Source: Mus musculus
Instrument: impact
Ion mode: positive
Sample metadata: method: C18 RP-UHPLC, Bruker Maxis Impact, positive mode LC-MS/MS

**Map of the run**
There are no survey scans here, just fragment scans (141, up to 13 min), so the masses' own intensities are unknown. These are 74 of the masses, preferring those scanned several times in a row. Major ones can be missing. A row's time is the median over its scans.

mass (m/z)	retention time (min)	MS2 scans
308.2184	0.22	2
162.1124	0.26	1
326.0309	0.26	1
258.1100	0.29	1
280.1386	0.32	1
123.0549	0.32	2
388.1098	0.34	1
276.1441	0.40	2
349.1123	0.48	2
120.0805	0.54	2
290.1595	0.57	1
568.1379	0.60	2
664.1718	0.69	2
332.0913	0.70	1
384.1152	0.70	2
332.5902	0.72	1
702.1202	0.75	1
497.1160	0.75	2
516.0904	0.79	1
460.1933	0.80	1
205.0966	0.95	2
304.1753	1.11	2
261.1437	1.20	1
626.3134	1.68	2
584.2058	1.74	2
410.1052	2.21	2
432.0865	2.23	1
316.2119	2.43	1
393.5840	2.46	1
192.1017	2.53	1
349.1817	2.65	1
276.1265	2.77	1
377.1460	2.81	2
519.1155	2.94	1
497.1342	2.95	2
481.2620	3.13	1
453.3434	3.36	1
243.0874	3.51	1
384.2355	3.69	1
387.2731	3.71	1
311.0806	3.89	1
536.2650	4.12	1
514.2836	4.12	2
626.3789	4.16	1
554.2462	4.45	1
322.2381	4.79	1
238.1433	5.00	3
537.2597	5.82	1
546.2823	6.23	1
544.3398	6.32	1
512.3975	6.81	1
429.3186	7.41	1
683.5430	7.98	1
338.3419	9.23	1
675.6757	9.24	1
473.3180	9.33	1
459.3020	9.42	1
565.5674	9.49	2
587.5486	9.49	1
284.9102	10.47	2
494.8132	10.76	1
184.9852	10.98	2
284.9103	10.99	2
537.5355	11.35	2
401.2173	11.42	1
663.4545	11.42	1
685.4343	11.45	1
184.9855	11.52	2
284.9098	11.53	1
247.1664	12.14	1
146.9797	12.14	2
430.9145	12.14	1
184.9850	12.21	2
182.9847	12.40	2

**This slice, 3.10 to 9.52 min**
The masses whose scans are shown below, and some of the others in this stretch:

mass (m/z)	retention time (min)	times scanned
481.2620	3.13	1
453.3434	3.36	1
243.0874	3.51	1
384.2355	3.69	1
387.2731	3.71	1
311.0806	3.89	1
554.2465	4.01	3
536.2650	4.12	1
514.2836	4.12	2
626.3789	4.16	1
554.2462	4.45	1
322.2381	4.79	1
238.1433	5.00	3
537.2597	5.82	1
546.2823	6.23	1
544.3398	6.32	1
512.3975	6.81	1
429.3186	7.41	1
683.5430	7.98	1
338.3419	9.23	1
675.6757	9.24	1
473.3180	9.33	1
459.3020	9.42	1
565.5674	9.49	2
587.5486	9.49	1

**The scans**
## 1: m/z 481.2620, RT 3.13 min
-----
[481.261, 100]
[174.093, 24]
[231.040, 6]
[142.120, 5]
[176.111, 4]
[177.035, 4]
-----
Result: Tentative composition C20H42NaO11+. Another ion of the same compound would help confirm this.

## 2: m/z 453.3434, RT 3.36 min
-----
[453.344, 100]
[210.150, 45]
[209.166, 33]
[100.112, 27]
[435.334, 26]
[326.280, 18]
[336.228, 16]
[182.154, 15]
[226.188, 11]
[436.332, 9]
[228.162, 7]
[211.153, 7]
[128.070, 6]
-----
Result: Composition C24H45N4O4+; not identified further.
Assigned peaks: 453.344 C24H45N4O4+ precursor | 435.334 C24H43N4O3+ | 336.228 C18H30N3O3+ | 326.280 C18H36N3O2+ | 228.162 C15H20N2+• | 182.154 C11H20NO+ | 128.070 C6H10NO2+ | 100.112 C6H14N+

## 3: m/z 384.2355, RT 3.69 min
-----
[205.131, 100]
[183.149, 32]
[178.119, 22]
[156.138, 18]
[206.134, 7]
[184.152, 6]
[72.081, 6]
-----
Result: By mass alone: 156.138 C9H18NO+, 72.081 C4H10N+. No formula scored well. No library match.

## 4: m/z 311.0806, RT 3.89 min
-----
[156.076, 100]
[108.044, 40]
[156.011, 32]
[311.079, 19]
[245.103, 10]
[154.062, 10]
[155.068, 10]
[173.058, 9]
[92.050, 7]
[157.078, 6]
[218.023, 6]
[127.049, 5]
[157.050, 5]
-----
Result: Likely Sulfadimethoxine, COc1cc(NS(=O)(=O)c2ccc(N)cc2)nc(OC)n1 (C12H14N4O4S, [M+H]+).
Candidates for C12H14N4O4S [M+H]+, with the chance of each: Sulfadimethoxine, COc1cc(NS(=O)(=O)c2ccc(N)cc2)nc(OC)n1 0.79 | sulphamoprine, COc1cc(OC)nc(NS(=O)(=O)c2ccc(N)cc2)n1 0.09 | Sulfadoxine, COc1ncnc(NS(=O)(=O)c2ccc(N)cc2)c1OC 0.05 | not listed 0.07
Assigned peaks: 311.079 C12H15N4O4S+ precursor | 245.103 C12H13N4O2+ | 218.023 C6H8N3O4S+ (*S(=O)(=O)Nc1cc(OC)nc(OC)n1) | 156.076 C6H10N3O2+ (*Nc1cc(OC)nc(OC)n1) | 156.011 C6H6NO2S+ (*S(=O)(=O)c1ccc(N)cc1) | 108.044 C6H6NO+ | 92.050 C6H6N+ (*c1ccc(N)cc1)

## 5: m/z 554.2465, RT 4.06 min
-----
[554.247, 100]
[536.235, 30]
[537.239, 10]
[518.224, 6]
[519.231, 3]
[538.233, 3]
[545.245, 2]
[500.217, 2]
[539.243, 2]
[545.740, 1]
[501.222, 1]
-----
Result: Precursor loses H2O to 536.235, 2 H2O to 518.224. Ranked ion formulas (unconfirmed): C34H37NO4P+ 0.70; C23H40NO14+ 0.29. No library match.

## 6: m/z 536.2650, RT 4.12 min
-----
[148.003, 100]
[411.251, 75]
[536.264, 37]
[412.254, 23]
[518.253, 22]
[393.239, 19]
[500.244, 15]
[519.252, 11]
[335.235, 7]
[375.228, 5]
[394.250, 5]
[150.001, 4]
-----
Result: Tentatively CC(CCC(=O)NCCS(=O)(=O)O)C1CCC2C3C(O)CC4CC(O)CCC4(C)C3CC(=O)C12C or a related isomer (C26H43NO7S, [M+Na]+). Likely class: Steroids and steroid derivatives.
Assigned peaks: 536.264 C26H43NNaO7S+ precursor | 518.253 C26H41NNaO6S+

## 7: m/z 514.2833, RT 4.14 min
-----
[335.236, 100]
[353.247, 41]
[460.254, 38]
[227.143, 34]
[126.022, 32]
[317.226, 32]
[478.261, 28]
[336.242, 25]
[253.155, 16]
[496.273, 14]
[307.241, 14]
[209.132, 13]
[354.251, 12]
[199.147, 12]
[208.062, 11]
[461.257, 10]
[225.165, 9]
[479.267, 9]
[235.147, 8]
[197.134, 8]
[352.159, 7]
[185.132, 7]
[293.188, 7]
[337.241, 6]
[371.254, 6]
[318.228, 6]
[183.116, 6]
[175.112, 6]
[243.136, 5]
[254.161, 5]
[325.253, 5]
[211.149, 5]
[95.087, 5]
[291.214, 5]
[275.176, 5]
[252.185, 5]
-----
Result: Appears at about the same time as scan 6, and the two masses fit one molecule, C26H43NO7S, as [M+Na]+ there and [M+H]+ here. Without that clue: Likely 7-oxo-taurodeoxycholate, CC(CCC(=O)NCCS(=O)(=O)O)C1CCC2C3C(=O)CC4CC(O)CCC4(C)C3CC(O)C12C (C26H43NO7S, [M+H]+).
Candidates for C26H43NO7S [M+H]+, with the chance of each: 7-oxo-taurodeoxycholate, CC(CCC(=O)NCCS(=O)(=O)O)C1CCC2C3C(=O)CC4CC(O)CCC4(C)C3CC(O)C12C 0.70 | not listed 0.30
Assigned peaks: 496.273 C26H42NO6S+ | 478.261 C26H40NO5S+ | 353.247 C24H33O2+ | 335.236 C24H31O+ | 325.253 C23H33O+ | 317.226 C24H29+ | 307.241 C23H31+ | 291.214 C19H31S+ | 243.136 C16H19O2+ | 235.147 C18H19+ | 227.143 C16H19O+ | 211.149 C16H19+ | 209.132 C16H17+ | 199.147 C15H19+ | 185.132 C14H17+ | 183.116 C14H15+ | 175.112 C12H15O+ | 126.022 C2H8NO3S+

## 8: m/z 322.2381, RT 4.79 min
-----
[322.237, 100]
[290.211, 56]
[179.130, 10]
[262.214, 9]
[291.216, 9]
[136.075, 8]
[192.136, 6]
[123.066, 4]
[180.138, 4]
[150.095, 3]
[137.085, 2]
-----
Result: Tentatively methyl 12-(5-hydroxy-6-methyl-2-pyridinyl)dodecanoate, COC(=O)CCCCCCCCCCCc1ccc(O)c(C)n1 or a related isomer (C19H31NO3, [M+H]+).
Candidates for C19H31NO3 [M+H]+, with the chance of each: methyl 12-(5-hydroxy-6-methyl-2-pyridinyl)dodecanoate, COC(=O)CCCCCCCCCCCc1ccc(O)c(C)n1 0.27 | not listed 0.73
Assigned peaks: 322.237 C19H32NO3+ precursor | 290.211 C18H28NO2+ | 180.138 C11H18NO+ | 179.130 C11H17NO+• | 136.075 C8H10NO+

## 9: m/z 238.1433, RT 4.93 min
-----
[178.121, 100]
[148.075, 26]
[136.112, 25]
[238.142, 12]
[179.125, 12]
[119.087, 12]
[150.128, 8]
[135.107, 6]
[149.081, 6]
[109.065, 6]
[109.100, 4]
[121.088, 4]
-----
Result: C13H20NO3+; most likely C13H19NO3 as [M+H]+. No structure assigned. A better scan would help confirm this.
Assigned peaks: 238.142 C13H20NO3+ precursor | 178.121 C11H16NO+ | 150.128 C10H16N+ | 148.075 C9H10NO+ | 136.112 C9H14N+ | 109.100 C8H13+ | 109.065 C7H9O+

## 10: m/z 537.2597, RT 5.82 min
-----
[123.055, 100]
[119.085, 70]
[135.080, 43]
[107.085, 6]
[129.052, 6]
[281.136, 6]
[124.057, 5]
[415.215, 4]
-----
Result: By mass alone: 135.080 C9H11O+, 119.085 C9H11+, 107.085 C8H11+. No formula scored well. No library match.

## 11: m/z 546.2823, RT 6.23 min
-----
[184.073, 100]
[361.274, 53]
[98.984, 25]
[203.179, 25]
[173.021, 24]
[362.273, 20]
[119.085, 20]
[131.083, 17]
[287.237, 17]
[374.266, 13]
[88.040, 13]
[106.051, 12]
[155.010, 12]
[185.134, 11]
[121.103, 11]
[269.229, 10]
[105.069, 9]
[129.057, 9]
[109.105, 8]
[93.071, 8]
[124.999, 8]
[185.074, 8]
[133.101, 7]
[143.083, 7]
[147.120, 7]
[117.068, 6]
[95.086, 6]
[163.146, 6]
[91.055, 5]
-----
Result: Probably LPS 20:4, C26H44NO9P, as [M+H]+. A better scan would help confirm this.
Assigned peaks: 374.266 C23H36NO3+ | 361.274 C23H37O3+ | 287.237 C20H31O+ | 203.179 C15H23+ | 184.073 C5H15NO4P+ | 173.021 C3H10O6P+ | 155.010 C3H8O5P+ | 133.101 C10H13+ | 124.999 C2H6O4P+ | 119.085 C9H11+ | 105.069 C8H9+ | 98.984 H4O4P+ | 95.086 C7H11+ | 91.055 C7H7+ | 88.040 C3H6NO2+

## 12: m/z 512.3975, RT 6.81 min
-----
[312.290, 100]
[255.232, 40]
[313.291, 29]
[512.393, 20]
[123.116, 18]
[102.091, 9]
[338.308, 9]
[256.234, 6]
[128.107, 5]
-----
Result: Tentative composition C29H54NO6+. A better scan would help confirm this.
Candidates for C29H53NO6 [M+H]+, with the chance of each: CCCCCCCCCCCCCC(=O)OCCN1C(C)(C)CC(OC(=O)CCC(=O)O)CC1(C)C (in silico) 0.11 | not listed 0.89
Assigned peaks: 512.393 C29H54NO6+ precursor | 312.290 C19H38NO2+ | 255.232 C16H31O2+ | 128.107 C7H14NO+ | 123.116 C9H15+ | 102.091 C5H12NO+

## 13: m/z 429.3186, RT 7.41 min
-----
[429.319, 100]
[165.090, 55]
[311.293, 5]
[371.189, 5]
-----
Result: Tentative composition C24H45O6+. A better scan would help confirm this.
Assigned peaks: 429.319 C24H45O6+ precursor | 311.293 C20H39O2+ | 165.090 C10H13O2+

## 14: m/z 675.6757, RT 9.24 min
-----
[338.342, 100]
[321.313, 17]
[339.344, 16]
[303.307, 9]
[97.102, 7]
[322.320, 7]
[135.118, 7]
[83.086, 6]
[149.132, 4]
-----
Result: A weak lead: FA 22:1 amide, C22H43NO, [2M+H]+. Another ion of the same compound would help confirm this.
Assigned peaks: 338.342 C22H44NO+ | 321.313 C22H41O+ | 149.132 C11H17+ | 97.102 C7H13+ | 83.086 C6H11+

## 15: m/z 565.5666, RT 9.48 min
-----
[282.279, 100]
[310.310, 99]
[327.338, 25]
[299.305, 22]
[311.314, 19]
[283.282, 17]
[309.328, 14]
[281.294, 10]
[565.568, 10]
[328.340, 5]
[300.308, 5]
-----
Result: Likely N-[2-(hexadecanoylamino)ethyl]octadecanamide, CCCCCCCCCCCCCCCCCC(=O)NCCNC(=O)CCCCCCCCCCCCCCC or a close isomer (C36H72N2O2, [M+H]+). Likely class: Fatty Acyls.
Assigned peaks: 565.568 C36H73N2O2+ precursor | 310.310 C20H40NO+ | 299.305 C18H39N2O+ | 282.279 C18H36NO+ | 281.294 C18H37N2+

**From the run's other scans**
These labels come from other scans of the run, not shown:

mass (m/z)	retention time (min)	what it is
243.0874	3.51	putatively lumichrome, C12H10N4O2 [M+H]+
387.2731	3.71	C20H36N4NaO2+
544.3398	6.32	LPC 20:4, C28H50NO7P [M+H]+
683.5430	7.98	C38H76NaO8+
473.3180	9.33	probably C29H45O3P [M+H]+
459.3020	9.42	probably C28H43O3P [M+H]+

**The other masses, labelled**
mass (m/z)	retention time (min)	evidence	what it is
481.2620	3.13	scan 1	tentatively C20H42NaO11+
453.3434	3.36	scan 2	C24H45N4O4+
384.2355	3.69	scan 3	unassigned
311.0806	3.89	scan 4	likely Sulfadimethoxine, C12H14N4O4S [M+H]+, often an added standard
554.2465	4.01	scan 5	unassigned
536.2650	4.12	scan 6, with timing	tentatively CC(CCC(=O)NCCS(=O)(=O)O)C1CCC2C3C(O)CC4CC(O)CCC4(C)C3CC(=O)C12C or an isomer, C26H43NO7S [M+Na]+, though it may just be [M+Na]+ of the molecule that gives 514.2836 (likely 7-oxo-taurodeoxycholate)
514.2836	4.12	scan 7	likely 7-oxo-taurodeoxycholate, C26H43NO7S [M+H]+
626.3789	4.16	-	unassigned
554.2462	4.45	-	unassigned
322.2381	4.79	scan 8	tentatively methyl 12-(5-hydroxy-6-methyl-2-pyridinyl)dodecanoate or an isomer, C19H31NO3 [M+H]+
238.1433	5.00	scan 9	probably C13H19NO3 [M+H]+
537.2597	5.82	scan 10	unassigned
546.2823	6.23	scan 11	likely LPS 20:4, C26H44NO9P [M+H]+
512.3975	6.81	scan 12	tentatively C29H54NO6+
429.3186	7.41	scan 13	tentatively C24H45O6+
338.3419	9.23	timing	probably [M+H]+ of the molecule that gives 675.6757 (tentatively FA 22:1 amide), usually a lab contaminant
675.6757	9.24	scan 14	tentatively FA 22:1 amide, C22H43NO [2M+H]+, usually a lab contaminant
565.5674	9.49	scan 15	likely N-[2-(hexadecanoylamino)ethyl]octadecanamide or an isomer, C36H72N2O2 [M+H]+, usually a lab contaminant
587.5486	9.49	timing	probably [M+Na]+ of the molecule that gives 565.5674 (likely N-[2-(hexadecanoylamino)ethyl]octadecanamide or an isomer), usually a lab contaminant

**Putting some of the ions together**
- At 9.24 min, 2 masses probably come from one molecule, tentatively FA 22:1 amide (C22H43NO), usually a lab contaminant: 675.6757 [2M+H]+ and 338.3419 [M+H]+.
- At 9.49 min, 2 masses probably come from one molecule, likely N-[2-(hexadecanoylamino)ethyl]octadecanamide or an isomer (C36H72N2O2), usually a lab contaminant: 565.5674 [M+H]+ and 587.5486 [M+Na]+.